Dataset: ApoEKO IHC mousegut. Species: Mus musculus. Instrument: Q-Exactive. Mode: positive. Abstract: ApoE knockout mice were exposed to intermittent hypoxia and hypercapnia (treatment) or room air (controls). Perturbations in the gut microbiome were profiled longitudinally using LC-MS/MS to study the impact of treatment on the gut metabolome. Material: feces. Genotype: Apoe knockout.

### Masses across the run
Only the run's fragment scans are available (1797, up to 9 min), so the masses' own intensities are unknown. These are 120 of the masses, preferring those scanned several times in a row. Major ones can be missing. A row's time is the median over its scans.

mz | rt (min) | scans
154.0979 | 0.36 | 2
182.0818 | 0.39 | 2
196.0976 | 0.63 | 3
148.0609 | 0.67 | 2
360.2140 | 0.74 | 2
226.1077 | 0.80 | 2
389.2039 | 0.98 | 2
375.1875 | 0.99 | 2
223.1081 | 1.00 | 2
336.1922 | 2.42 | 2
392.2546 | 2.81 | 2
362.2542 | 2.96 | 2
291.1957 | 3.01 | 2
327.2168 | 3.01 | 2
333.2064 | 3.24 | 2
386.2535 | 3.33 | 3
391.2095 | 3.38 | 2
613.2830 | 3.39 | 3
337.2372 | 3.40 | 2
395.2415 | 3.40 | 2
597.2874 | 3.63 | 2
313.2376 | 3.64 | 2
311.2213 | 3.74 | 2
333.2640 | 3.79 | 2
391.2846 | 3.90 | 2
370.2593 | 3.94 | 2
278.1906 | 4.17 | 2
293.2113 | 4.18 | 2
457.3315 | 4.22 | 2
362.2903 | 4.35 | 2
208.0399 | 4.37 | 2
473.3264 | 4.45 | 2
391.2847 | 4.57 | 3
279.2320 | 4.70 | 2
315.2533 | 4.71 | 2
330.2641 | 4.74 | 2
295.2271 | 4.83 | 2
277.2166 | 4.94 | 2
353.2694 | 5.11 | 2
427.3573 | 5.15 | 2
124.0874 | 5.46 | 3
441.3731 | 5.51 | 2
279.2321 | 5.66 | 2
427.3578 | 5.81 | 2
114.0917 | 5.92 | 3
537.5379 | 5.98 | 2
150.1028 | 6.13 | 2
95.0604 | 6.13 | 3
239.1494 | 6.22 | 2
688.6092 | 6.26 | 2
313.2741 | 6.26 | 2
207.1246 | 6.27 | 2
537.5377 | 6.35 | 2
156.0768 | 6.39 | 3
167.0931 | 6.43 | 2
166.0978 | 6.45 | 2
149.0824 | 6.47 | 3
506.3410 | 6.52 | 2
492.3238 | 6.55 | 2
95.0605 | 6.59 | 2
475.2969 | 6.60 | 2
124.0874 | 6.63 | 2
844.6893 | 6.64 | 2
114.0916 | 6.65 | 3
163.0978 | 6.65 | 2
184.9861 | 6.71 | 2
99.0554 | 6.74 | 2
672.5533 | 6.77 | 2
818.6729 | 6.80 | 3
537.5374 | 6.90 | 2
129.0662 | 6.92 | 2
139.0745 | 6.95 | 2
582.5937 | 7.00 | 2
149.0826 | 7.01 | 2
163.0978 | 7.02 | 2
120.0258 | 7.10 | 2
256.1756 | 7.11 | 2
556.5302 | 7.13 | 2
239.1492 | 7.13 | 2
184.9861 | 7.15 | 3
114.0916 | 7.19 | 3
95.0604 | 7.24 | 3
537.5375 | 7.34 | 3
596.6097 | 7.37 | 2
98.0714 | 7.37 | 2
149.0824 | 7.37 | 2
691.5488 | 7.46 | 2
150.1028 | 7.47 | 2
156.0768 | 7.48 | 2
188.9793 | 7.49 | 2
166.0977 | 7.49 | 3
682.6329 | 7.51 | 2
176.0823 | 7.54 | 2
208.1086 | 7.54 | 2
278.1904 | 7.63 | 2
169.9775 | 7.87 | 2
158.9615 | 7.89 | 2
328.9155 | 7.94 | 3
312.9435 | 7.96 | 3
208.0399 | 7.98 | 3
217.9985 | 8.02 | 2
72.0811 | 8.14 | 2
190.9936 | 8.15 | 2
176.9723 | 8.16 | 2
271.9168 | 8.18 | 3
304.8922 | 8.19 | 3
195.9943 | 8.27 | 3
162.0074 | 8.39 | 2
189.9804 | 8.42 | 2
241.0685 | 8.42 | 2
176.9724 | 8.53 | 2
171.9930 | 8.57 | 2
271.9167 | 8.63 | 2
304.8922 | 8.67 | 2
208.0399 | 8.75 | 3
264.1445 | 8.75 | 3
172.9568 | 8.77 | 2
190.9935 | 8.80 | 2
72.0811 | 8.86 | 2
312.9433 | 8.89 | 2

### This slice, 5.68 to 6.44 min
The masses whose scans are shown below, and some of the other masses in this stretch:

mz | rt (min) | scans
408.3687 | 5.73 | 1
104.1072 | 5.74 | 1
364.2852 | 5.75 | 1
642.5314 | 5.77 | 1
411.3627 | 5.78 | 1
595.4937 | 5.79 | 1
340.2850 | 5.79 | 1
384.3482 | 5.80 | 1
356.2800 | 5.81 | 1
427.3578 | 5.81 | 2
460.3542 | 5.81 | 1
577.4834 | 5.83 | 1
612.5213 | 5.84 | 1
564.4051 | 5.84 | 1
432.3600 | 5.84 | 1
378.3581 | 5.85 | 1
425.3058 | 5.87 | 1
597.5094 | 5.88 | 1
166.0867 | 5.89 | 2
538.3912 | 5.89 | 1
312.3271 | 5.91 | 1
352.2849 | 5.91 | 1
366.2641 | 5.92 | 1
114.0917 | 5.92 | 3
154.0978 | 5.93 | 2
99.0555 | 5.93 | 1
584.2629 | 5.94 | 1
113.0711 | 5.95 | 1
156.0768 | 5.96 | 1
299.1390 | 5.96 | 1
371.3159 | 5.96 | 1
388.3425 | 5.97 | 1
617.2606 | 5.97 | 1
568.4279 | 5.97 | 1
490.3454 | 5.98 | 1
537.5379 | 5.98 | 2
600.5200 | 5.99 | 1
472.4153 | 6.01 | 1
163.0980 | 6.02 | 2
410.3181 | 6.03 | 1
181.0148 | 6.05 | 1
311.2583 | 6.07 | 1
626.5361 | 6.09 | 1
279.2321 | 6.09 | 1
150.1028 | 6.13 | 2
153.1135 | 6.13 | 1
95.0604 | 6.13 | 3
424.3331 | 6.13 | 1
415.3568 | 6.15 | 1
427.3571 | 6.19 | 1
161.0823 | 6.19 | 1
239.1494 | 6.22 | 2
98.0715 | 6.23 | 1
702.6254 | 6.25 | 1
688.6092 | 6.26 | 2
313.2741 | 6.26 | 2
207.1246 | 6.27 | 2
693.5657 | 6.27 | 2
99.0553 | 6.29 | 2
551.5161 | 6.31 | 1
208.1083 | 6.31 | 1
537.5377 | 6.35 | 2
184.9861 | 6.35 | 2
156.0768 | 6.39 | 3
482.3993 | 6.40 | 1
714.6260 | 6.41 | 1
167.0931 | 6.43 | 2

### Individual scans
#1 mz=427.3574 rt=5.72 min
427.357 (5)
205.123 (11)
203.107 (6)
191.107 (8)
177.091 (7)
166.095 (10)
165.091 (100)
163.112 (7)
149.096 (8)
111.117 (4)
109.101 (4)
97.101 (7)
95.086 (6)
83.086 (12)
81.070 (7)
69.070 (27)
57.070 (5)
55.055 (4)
Composition C29H47O2+; not identified further. Class: Prenol lipids.
Assigned peaks: m/z 55.055 C4H7+ | m/z 57.070 C4H9+ | m/z 69.070 C5H9+ | m/z 81.070 C6H9+ | m/z 83.086 C6H11+ | m/z 95.086 C7H11+ | m/z 97.101 C7H13+ | m/z 109.101 C8H13+ | m/z 111.117 C8H15+ | m/z 149.096 C10H13O+ | m/z 163.112 C11H15O+ | m/z 165.091 C10H13O2+ | m/z 177.091 C11H13O2+ | m/z 191.107 C12H15O2+ | m/z 203.107 C13H15O2+ | m/z 205.123 C13H17O2+ | m/z 427.357 precursor

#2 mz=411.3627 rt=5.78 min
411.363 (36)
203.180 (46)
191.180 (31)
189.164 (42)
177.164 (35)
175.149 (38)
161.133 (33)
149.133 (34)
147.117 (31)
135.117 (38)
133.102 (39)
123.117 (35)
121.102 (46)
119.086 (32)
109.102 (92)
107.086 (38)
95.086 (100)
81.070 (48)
Composition C29H47O+; not identified further.
Assigned peaks: m/z 81.070 C6H9+ | m/z 95.086 C7H11+ | m/z 107.086 C8H11+ | m/z 109.102 C8H13+ | m/z 119.086 C9H11+ | m/z 123.117 C9H15+ | m/z 133.102 C10H13+ | m/z 135.117 C10H15+ | m/z 147.117 C11H15+ | m/z 149.133 C11H17+ | m/z 161.133 C12H17+ | m/z 175.149 C13H19+ | m/z 177.164 C13H21+ | m/z 189.164 C14H21+ | m/z 191.180 C14H23+ | m/z 203.180 C15H23+ | m/z 411.363 precursor

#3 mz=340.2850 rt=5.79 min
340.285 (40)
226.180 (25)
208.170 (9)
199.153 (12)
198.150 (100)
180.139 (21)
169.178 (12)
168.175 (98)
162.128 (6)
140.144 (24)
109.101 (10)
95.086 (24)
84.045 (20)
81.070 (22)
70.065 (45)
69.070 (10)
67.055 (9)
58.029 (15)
Composition C20H38NO3+; not identified further.
Assigned peaks: m/z 58.029 C2H4NO+ | m/z 67.055 C5H7+ | m/z 69.070 C5H9+ | m/z 70.065 C4H8N+ | m/z 81.070 C6H9+ | m/z 84.045 C4H6NO+ | m/z 95.086 C7H11+ | m/z 109.101 C8H13+ | m/z 140.144 C9H18N+ | m/z 162.128 C11H16N+ | m/z 168.175 C11H22N+ loss of C9H16O3 | m/z 180.139 C11H18NO+ loss of C9H20O2 | m/z 198.150 C11H20NO2+ loss of C9H18O | m/z 208.170 C13H22NO+ loss of C7H16O2 | m/z 226.180 C13H24NO2+ loss of C7H14O | m/z 340.285 precursor

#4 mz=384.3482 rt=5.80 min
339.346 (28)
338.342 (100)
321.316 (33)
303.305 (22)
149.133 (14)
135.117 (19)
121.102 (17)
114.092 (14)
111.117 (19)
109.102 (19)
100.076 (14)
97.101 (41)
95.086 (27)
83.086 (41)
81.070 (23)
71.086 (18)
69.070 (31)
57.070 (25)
C23H46NO3+; most likely C23H45NO3 as [M+H]+. No structure assigned.
Assigned peaks: m/z 57.070 C4H9+ | m/z 69.070 C5H9+ | m/z 71.086 C5H11+ | m/z 81.070 C6H9+ | m/z 83.086 C6H11+ | m/z 95.086 C7H11+ | m/z 97.101 C7H13+ | m/z 100.076 C5H10NO+ | m/z 109.102 C8H13+ | m/z 111.117 C8H15+ | m/z 114.092 C6H12NO+ | m/z 135.117 C10H15+ | m/z 149.133 C11H17+ | m/z 303.305 C22H39+ | m/z 321.316 C22H41O+ loss of CH5NO2 | m/z 338.342 C22H44NO+ loss of CH2O2
Chance of each structure for C23H45NO3 [M+H]+: 23-amino-23-oxotricosanoic acid, NC(=O)CCCCCCCCCCCCCCCCCCCCCC(=O)O (14%) | not listed (86%)

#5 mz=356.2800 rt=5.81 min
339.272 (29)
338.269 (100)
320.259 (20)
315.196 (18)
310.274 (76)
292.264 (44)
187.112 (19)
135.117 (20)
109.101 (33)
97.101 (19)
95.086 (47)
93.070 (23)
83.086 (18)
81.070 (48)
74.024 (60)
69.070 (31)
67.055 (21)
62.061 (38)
C20H38NO4+; most likely C20H37NO4 as [M+H]+. No structure assigned.
Assigned peaks: m/z 62.061 C2H8NO+ | m/z 67.055 C5H7+ | m/z 69.070 C5H9+ | m/z 74.024 C2H4NO2+ | m/z 81.070 C6H9+ | m/z 83.086 C6H11+ | m/z 93.070 C7H9+ | m/z 95.086 C7H11+ | m/z 97.101 C7H13+ | m/z 109.101 C8H13+ | m/z 135.117 C10H15+ | m/z 187.112 C13H15O+ | m/z 292.264 C19H34NO+ loss of CH2O2 + H2O | m/z 310.274 C19H36NO2+ loss of CH2O2 | m/z 320.259 C20H34NO2+ loss of 2 H2O | m/z 338.269 C20H36NO3+ loss of H2O

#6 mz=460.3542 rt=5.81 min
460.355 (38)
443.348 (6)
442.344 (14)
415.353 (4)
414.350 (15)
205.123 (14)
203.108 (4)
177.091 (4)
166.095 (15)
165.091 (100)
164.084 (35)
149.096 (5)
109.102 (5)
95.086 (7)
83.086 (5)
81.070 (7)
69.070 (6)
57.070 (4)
Level 4: C27H45N3O3 | [M+H]+.
Assigned peaks: m/z 69.070 C5H9+ | m/z 81.070 C6H9+ | m/z 83.086 C6H11+ | m/z 95.086 C7H11+ | m/z 109.102 C8H13+ | m/z 149.096 C10H13O+ | m/z 164.084 C10H12O2+• | m/z 165.091 C10H13O2+ | m/z 177.091 C11H13O2+ | m/z 203.108 C13H15O2+ | m/z 205.123 C13H17O2+ | m/z 414.350 C26H44N3O+ loss of CH2O2 | m/z 442.344 C27H44N3O2+ loss of H2O | m/z 460.355 precursor

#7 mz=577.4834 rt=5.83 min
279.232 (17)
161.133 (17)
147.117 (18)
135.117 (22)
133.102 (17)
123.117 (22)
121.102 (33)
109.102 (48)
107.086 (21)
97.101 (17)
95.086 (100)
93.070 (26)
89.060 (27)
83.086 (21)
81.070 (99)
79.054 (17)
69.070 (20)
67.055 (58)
Best ion formula, uncertain: C36H65O5+. Another ion of the same compound would help confirm this.
Assigned peaks: m/z 67.055 C5H7+ | m/z 69.070 C5H9+ | m/z 79.054 C6H7+ | m/z 81.070 C6H9+ | m/z 83.086 C6H11+ | m/z 93.070 C7H9+ | m/z 95.086 C7H11+ | m/z 97.101 C7H13+ | m/z 107.086 C8H11+ | m/z 109.102 C8H13+ | m/z 123.117 C9H15+ | m/z 133.102 C10H13+ | m/z 135.117 C10H15+ | m/z 147.117 C11H15+ | m/z 161.133 C12H17+ | m/z 279.232 C18H31O2+

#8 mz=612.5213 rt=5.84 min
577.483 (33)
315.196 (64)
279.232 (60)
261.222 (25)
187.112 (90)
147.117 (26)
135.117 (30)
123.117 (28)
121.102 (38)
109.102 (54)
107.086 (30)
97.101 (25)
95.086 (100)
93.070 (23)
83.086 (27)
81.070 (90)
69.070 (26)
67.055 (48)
Best ion formula, uncertain: C36H70NO6+.
Assigned peaks: m/z 67.055 C5H7+ | m/z 69.070 C5H9+ | m/z 81.070 C6H9+ | m/z 83.086 C6H11+ | m/z 93.070 C7H9+ | m/z 95.086 C7H11+ | m/z 97.101 C7H13+ | m/z 107.086 C8H11+ | m/z 109.102 C8H13+ | m/z 123.117 C9H15+ | m/z 135.117 C10H15+ | m/z 147.117 C11H15+ | m/z 187.112 C13H15O+ | m/z 261.222 C18H29O+ | m/z 279.232 C18H31O2+ | m/z 315.196 C20H27O3+ | m/z 577.483 C36H65O5+ loss of H2O + NH3

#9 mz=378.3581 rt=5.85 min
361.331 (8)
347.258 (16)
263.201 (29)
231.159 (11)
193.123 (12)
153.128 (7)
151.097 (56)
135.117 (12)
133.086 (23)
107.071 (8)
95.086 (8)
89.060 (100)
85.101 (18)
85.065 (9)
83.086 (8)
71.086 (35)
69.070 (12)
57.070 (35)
C21H48NO4+; most likely C21H44O4 as [M+NH4]+. No structure assigned. Class: Organooxygen compounds.
Assigned peaks: m/z 57.070 C4H9+ | m/z 69.070 C5H9+ | m/z 71.086 C5H11+ | m/z 83.086 C6H11+ | m/z 85.065 C5H9O+ | m/z 85.101 C6H13+ | m/z 95.086 C7H11+ | m/z 107.071 C4H11O3+ | m/z 135.117 C10H15+ | m/z 151.097 C6H15O4+ | m/z 153.128 C10H17O+ | m/z 361.331 C21H45O4+ loss of NH3
Chance of each structure for C21H44O4 [M+NH4]+: 2-[2-(2-pentadecoxyethoxy)ethoxy]ethanol, CCCCCCCCCCCCCCCOCCOCCOCCO (48%) | not listed (52%)

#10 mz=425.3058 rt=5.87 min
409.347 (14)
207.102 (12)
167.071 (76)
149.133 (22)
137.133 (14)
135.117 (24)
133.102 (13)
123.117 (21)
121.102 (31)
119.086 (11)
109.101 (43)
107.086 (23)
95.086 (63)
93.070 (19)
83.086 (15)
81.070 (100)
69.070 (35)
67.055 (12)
Composition C28H41O3+; not identified further. Class: Prenol lipids.
Assigned peaks: m/z 67.055 C5H7+ | m/z 69.070 C5H9+ | m/z 81.070 C6H9+ | m/z 83.086 C6H11+ | m/z 93.070 C7H9+ | m/z 95.086 C7H11+ | m/z 107.086 C8H11+ | m/z 109.101 C8H13+ | m/z 119.086 C9H11+ | m/z 123.117 C9H15+ | m/z 133.102 C10H13+ | m/z 135.117 C10H15+ | m/z 137.133 C10H17+ | m/z 149.133 C11H17+ | m/z 167.071 C9H11O3+ | m/z 207.102 C12H15O3+

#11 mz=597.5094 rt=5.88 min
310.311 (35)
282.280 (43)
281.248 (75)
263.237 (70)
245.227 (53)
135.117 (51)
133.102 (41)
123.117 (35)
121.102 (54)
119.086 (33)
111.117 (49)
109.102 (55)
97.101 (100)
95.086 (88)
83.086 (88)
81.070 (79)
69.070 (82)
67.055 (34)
Composition C36H69O6+; not identified further.
Assigned peaks: m/z 67.055 C5H7+ | m/z 69.070 C5H9+ | m/z 81.070 C6H9+ | m/z 83.086 C6H11+ | m/z 95.086 C7H11+ | m/z 97.101 C7H13+ | m/z 109.102 C8H13+ | m/z 111.117 C8H15+ | m/z 119.086 C9H11+ | m/z 123.117 C9H15+ | m/z 133.102 C10H13+ | m/z 135.117 C10H15+ | m/z 245.227 C18H29+ | m/z 263.237 C18H31O+ | m/z 281.248 C18H33O2+

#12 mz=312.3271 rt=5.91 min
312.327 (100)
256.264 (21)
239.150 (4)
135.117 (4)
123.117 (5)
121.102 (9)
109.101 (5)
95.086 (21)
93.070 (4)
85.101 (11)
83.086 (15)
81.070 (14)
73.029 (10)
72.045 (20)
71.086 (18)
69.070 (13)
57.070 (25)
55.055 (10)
Best ion formula, uncertain: C20H42NO+. A better scan would help confirm this.
Assigned peaks: m/z 55.055 C4H7+ | m/z 57.070 C4H9+ | m/z 69.070 C5H9+ | m/z 71.086 C5H11+ | m/z 72.045 C3H6NO+ | m/z 81.070 C6H9+ | m/z 83.086 C6H11+ | m/z 85.101 C6H13+ | m/z 93.070 C7H9+ | m/z 95.086 C7H11+ | m/z 109.101 C8H13+ | m/z 123.117 C9H15+ | m/z 135.117 C10H15+ | m/z 256.264 C16H34NO+ loss of C4H8 | m/z 312.327 precursor

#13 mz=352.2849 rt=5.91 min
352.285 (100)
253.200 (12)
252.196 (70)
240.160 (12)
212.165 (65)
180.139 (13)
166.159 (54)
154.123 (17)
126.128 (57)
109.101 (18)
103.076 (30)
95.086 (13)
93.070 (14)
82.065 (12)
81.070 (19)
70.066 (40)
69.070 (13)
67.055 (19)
Composition C21H38NO3+; not identified further.
Assigned peaks: m/z 67.055 C5H7+ | m/z 69.070 C5H9+ | m/z 70.066 C4H8N+ | m/z 81.070 C6H9+ | m/z 82.065 C5H8N+ | m/z 93.070 C7H9+ | m/z 95.086 C7H11+ | m/z 103.076 C5H11O2+ | m/z 109.101 C8H13+ | m/z 126.128 C8H16N+ | m/z 154.123 C9H16NO+ loss of C12H22O2 | m/z 166.159 C11H20N+ loss of C10H18O3 | m/z 180.139 C11H18NO+ loss of C10H20O2 | m/z 212.165 C12H22NO2+ loss of C9H16O | m/z 240.160 C13H22NO3+ loss of C8H16 | m/z 252.196 C15H26NO2+ loss of C6H12O | m/z 352.285 precursor

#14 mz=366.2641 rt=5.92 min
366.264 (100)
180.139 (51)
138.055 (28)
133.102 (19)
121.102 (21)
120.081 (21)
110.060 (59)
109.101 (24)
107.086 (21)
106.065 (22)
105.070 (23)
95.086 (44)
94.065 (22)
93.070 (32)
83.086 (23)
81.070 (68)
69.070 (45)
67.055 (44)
Composition C21H36NO4+; not identified further.
Assigned peaks: m/z 67.055 C5H7+ | m/z 69.070 C5H9+ | m/z 81.070 C6H9+ | m/z 83.086 C6H11+ | m/z 93.070 C7H9+ | m/z 94.065 C6H8N+ | m/z 95.086 C7H11+ | m/z 105.070 C8H9+ | m/z 106.065 C7H8N+ | m/z 107.086 C8H11+ | m/z 109.101 C8H13+ | m/z 110.060 C6H8NO+ | m/z 120.081 C8H10N+ | m/z 133.102 C10H13+ | m/z 138.055 C7H8NO2+ | m/z 180.139 C11H18NO+ loss of C10H18O3 | m/z 366.264 precursor

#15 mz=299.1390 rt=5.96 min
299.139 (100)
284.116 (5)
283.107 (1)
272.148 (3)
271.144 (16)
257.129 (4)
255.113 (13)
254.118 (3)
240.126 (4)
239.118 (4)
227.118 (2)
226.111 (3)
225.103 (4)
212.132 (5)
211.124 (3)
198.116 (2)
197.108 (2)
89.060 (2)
Best ion formula, uncertain: C17H19N2O3+.
Assigned peaks: m/z 197.108 C13H13N2+ loss of C4H6O3 | m/z 198.116 C13H14N2+• | m/z 211.124 C14H15N2+ loss of C3H4O3 | m/z 212.132 C14H16N2+• | m/z 225.103 C14H13N2O+ loss of C3H6O2 | m/z 226.111 C14H14N2O+• | m/z 227.118 C14H15N2O+ loss of C3H4O2 | m/z 239.118 C15H15N2O+ loss of C2H4O2 | m/z 240.126 C15H16N2O+• | m/z 254.118 C16H16NO2+ loss of CH3NO | m/z 255.113 C15H15N2O2+ loss of C2H4O | m/z 257.129 C15H17N2O2+ loss of C2H2O | m/z 271.144 C16H19N2O2+ loss of CO | m/z 284.116 C16H16N2O3+• | m/z 299.139 precursor

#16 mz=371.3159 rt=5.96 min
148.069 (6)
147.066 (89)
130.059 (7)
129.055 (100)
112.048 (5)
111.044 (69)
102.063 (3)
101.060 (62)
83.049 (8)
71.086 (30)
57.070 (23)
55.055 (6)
Neutral formula C22H42O4 ([M+H]+); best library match Di(2-ethylhexyl) adipate, SMILES C(CCC(=O)OCC(CC)CCCC)CC(=O)OCC(CC)CCCC. Compound class: Lipids and lipid-like molecules / Fatty Acyls.
Assigned peaks: m/z 55.055 C4H7+ | m/z 57.070 C4H9+ (*CCCC) | m/z 71.086 C5H11+ | m/z 83.049 C5H7O+ | m/z 101.060 C5H9O2+ | m/z 111.044 C6H7O2+ | m/z 129.055 C6H9O3+ | m/z 147.066 C6H11O4+

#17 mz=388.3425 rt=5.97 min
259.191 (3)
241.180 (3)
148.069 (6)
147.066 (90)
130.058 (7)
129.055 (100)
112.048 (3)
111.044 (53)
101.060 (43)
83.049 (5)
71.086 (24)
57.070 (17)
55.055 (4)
Comes out with scan 16, and together they fit one molecule, C22H42O4, as [M+H]+ there and [M+NH4]+ here. That would make the ion C22H46NO4+.
Assigned peaks: m/z 57.070 C4H9+ | m/z 71.086 C5H11+ | m/z 83.049 C5H7O+ | m/z 101.060 C5H9O2+ | m/z 111.044 C6H7O2+ | m/z 129.055 C6H9O3+ | m/z 147.066 C6H11O4+

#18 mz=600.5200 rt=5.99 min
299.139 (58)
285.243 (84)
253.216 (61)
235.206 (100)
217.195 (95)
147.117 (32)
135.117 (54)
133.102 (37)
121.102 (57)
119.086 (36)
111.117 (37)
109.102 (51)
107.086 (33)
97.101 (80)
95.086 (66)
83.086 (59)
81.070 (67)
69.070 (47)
C35H70NO6+; most likely C35H66O6 as [M+NH4]+. No structure assigned.
Assigned peaks: m/z 69.070 C5H9+ | m/z 81.070 C6H9+ | m/z 83.086 C6H11+ | m/z 95.086 C7H11+ | m/z 97.101 C7H13+ | m/z 107.086 C8H11+ | m/z 109.102 C8H13+ | m/z 111.117 C8H15+ | m/z 119.086 C9H11+ | m/z 133.102 C10H13+ | m/z 135.117 C10H15+ | m/z 147.117 C11H15+ | m/z 217.195 C16H25+ | m/z 235.206 C16H27O+ | m/z 253.216 C16H29O2+ | m/z 285.243 C17H33O3+

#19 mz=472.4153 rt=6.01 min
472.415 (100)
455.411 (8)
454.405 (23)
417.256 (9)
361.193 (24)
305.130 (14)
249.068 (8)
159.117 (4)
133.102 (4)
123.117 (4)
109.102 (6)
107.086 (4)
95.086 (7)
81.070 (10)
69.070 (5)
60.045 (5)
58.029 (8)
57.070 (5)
Neutral losses: H2O to 454.405. By mass alone: 159.117 C12H15+, 133.102 C10H13+, 123.117 C9H15+, 109.102 C8H13+, 107.086 C8H11+, 95.086 C7H11+, 81.070 C6H9+, 69.070 C5H9+, 60.045 C2H6NO+, 58.029 C2H4NO+, 57.070 C4H9+.

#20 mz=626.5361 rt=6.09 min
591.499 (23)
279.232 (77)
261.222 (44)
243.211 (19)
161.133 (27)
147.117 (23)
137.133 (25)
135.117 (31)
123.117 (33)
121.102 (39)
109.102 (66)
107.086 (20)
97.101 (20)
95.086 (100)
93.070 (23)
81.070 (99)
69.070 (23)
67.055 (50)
C37H72NO6+; most likely C37H68O6 as [M+NH4]+. No structure assigned.
Assigned peaks: m/z 67.055 C5H7+ | m/z 69.070 C5H9+ | m/z 81.070 C6H9+ | m/z 93.070 C7H9+ | m/z 95.086 C7H11+ | m/z 97.101 C7H13+ | m/z 107.086 C8H11+ | m/z 109.102 C8H13+ | m/z 123.117 C9H15+ | m/z 135.117 C10H15+ | m/z 137.133 C10H17+ | m/z 147.117 C11H15+ | m/z 161.133 C12H17+ | m/z 243.211 C18H27+ | m/z 261.222 C18H29O+ | m/z 279.232 C18H31O2+ | m/z 591.499 C37H67O5+ loss of H2O + NH3
Chance of each structure for C37H68O6 [M+NH4]+: CCCCCCC(O)CC=CCCCCCCCC(=O)OCOC(=O)CCCCCCCC=CCC(O)CCCCCC (9%) | CCCCCC=CCC(O)CCCCCCCCC(=O)OCOC(=O)CCCCCCCCC(O)CC=CCCCCC (5%) | not listed (86%)

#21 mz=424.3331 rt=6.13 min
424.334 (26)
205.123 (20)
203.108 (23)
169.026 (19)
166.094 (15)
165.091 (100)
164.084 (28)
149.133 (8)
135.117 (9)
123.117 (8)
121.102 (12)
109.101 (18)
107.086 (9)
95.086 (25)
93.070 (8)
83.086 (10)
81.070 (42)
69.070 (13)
Level 4: C29H44O2+.
Assigned peaks: m/z 69.070 C5H9+ | m/z 81.070 C6H9+ | m/z 83.086 C6H11+ | m/z 93.070 C7H9+ | m/z 95.086 C7H11+ | m/z 107.086 C8H11+ | m/z 109.101 C8H13+ | m/z 123.117 C9H15+ | m/z 135.117 C10H15+ | m/z 149.133 C11H17+ | m/z 164.084 C10H12O2+• | m/z 165.091 C10H13O2+ | m/z 203.108 C13H15O2+ | m/z 205.123 C13H17O2+ | m/z 424.334 precursor

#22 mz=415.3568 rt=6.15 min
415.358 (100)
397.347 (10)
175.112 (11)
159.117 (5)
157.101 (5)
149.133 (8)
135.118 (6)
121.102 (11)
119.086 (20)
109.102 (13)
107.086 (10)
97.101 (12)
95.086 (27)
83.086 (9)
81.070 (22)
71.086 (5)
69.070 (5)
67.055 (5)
Composition C28H47O2+; not identified further. Class: Steroids and steroid derivatives.
Assigned peaks: m/z 67.055 C5H7+ | m/z 69.070 C5H9+ | m/z 71.086 C5H11+ | m/z 81.070 C6H9+ | m/z 83.086 C6H11+ | m/z 95.086 C7H11+ | m/z 97.101 C7H13+ | m/z 107.086 C8H11+ | m/z 109.102 C8H13+ | m/z 119.086 C9H11+ | m/z 135.118 C10H15+ | m/z 149.133 C11H17+ | m/z 157.101 C12H13+ | m/z 159.117 C12H15+ | m/z 175.112 C12H15O+ | m/z 397.347 C28H45O+ loss of H2O | m/z 415.358 precursor

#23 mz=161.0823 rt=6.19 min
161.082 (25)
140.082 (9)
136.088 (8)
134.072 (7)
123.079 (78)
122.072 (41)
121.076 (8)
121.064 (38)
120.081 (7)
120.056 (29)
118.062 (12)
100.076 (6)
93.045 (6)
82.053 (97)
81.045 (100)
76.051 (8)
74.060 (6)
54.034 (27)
Composition C8H9N4+; not identified further.
Assigned peaks: m/z 54.034 C3H4N+ loss of C5H5N3 | m/z 81.045 C4H5N2+ loss of C4H4N2 | m/z 93.045 C5H5N2+ loss of C3H4N2 | m/z 120.056 C6H6N3+ loss of C2H3N | m/z 121.064 C6H7N3+• | m/z 121.076 C7H9N2+ loss of CN2 | m/z 122.072 C6H8N3+ loss of C2HN | m/z 134.072 C7H8N3+ loss of HCN | m/z 161.082 precursor

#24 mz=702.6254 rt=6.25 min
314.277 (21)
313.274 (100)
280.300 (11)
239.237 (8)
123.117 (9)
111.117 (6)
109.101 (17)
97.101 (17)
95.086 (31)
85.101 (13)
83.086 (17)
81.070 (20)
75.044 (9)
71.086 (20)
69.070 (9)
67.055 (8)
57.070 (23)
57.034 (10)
Best ion formula, uncertain: C41H84NO7+.
Assigned peaks: m/z 57.034 C3H5O+ | m/z 57.070 C4H9+ | m/z 67.055 C5H7+ | m/z 69.070 C5H9+ | m/z 71.086 C5H11+ | m/z 75.044 C3H7O2+ | m/z 81.070 C6H9+ | m/z 83.086 C6H11+ | m/z 85.101 C6H13+ | m/z 95.086 C7H11+ | m/z 97.101 C7H13+ | m/z 109.101 C8H13+ | m/z 111.117 C8H15+ | m/z 123.117 C9H15+ | m/z 239.237 C16H31O+ | m/z 280.300 C19H38N+ | m/z 313.274 C19H37O3+

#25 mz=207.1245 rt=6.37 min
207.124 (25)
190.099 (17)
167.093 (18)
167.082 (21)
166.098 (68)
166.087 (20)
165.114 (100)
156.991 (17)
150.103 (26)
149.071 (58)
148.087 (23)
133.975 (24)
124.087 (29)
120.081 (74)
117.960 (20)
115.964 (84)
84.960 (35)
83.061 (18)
Composition C10H15N4O+; not identified further. Another ion of the same compound would help confirm this.
Assigned peaks: m/z 83.061 C4H7N2+ loss of C6H8N2O | m/z 120.081 C8H10N+ loss of C2H5N3O | m/z 124.087 C6H10N3+ loss of C4H5NO | m/z 148.087 C8H10N3+ loss of C2H5NO | m/z 149.071 C8H9N2O+ loss of C2H6N2 | m/z 150.103 C8H12N3+ loss of C2H3NO | m/z 165.114 C8H13N4+ loss of C2H2O | m/z 166.098 C8H12N3O+ loss of C2H3N | m/z 167.093 C7H11N4O+ loss of C3H4 | m/z 190.099 C10H12N3O+ loss of NH3 | m/z 207.124 precursor

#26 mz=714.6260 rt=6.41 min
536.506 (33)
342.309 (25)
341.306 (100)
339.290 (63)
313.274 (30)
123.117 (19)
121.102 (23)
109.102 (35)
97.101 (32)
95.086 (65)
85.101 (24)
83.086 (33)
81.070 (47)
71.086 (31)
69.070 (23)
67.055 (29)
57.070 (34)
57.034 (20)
Best ion formula, uncertain: C42H84NO7+.
Assigned peaks: m/z 57.034 C3H5O+ | m/z 57.070 C4H9+ | m/z 67.055 C5H7+ | m/z 69.070 C5H9+ | m/z 71.086 C5H11+ | m/z 81.070 C6H9+ | m/z 83.086 C6H11+ | m/z 85.101 C6H13+ | m/z 95.086 C7H11+ | m/z 97.101 C7H13+ | m/z 109.102 C8H13+ | m/z 123.117 C9H15+ | m/z 313.274 C19H37O3+ | m/z 339.290 C21H39O3+ | m/z 341.306 C21H41O3+ | m/z 536.506 C34H66NO3+ loss of C8H18O4

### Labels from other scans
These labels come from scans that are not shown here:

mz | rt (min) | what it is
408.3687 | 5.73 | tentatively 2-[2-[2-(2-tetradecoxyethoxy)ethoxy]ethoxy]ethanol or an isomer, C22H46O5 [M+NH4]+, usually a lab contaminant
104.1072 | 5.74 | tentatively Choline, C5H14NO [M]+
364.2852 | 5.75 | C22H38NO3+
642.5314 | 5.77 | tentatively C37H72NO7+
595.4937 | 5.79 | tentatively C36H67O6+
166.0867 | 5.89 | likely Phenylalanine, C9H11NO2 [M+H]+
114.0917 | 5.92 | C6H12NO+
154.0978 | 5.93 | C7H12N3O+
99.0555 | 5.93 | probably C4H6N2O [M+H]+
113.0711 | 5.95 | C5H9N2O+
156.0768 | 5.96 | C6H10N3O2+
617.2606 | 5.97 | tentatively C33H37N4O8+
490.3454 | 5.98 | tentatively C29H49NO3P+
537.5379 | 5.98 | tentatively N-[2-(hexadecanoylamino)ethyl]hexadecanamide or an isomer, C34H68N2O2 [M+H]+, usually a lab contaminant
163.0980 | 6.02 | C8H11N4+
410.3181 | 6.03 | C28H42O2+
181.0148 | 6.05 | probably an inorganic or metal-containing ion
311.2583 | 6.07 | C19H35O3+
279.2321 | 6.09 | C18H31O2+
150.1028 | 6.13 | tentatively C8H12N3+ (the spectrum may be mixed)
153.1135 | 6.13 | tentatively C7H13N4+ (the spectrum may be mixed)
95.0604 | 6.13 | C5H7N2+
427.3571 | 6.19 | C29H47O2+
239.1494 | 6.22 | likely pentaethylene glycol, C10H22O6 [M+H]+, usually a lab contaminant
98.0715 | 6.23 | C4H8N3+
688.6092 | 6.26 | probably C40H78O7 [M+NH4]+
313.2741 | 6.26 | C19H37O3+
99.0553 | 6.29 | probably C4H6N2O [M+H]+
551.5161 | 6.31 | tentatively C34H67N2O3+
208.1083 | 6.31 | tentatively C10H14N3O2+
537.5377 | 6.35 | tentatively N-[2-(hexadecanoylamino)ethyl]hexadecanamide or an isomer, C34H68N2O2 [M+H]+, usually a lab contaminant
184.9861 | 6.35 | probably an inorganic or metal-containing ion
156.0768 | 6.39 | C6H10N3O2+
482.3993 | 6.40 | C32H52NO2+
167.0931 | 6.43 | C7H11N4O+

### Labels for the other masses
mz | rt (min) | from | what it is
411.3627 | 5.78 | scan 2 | C29H47O+
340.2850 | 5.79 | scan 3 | C20H38NO3+
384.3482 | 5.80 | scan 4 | probably C23H45NO3 [M+H]+
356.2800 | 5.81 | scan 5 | probably C20H37NO4 [M+H]+
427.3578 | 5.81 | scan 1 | C29H47O2+
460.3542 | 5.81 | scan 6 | probably C27H45N3O3 [M+H]+
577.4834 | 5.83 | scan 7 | tentatively C36H65O5+
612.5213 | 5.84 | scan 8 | tentatively C36H70NO6+
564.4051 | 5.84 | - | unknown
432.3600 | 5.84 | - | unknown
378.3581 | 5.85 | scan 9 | probably C21H44O4 [M+NH4]+
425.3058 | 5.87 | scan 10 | C28H41O3+
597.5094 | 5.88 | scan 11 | C36H69O6+
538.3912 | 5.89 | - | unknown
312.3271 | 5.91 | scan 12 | tentatively C20H42NO+
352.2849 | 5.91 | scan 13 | C21H38NO3+
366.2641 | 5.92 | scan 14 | C21H36NO4+
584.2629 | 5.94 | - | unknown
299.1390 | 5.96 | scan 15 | tentatively C17H19N2O3+
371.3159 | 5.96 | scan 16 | putatively Di(2-ethylhexyl) adipate, C22H42O4 [M+H]+, usually a lab contaminant
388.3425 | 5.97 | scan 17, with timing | probably [M+NH4]+ of the molecule that gives 371.3159 (putatively Di(2-ethylhexyl) adipate), usually a lab contaminant
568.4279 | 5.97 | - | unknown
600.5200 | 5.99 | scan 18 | probably C35H66O6 [M+NH4]+
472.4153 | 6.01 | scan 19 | unknown
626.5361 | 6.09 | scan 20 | probably C37H68O6 [M+NH4]+
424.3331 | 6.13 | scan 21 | C29H44O2+
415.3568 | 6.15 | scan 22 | C28H47O2+
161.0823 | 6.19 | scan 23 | C8H9N4+
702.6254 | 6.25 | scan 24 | tentatively C41H84NO7+
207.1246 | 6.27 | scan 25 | probably C10H15N4O+
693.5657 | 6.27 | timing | probably [M+Na]+ of the molecule that gives 688.6092 (C40H78O7)
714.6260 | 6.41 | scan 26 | tentatively C42H84NO7+

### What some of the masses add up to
- At 5.96 min, 2 masses probably come from one molecule, putatively Di(2-ethylhexyl) adipate (C22H42O4), usually a lab contaminant: 371.3159 [M+H]+ and 388.3425 [M+NH4]+.
- At 6.26 min, 2 masses probably come from one molecule, C40H78O7: 688.6092 [M+NH4]+ and 693.5657 [M+Na]+.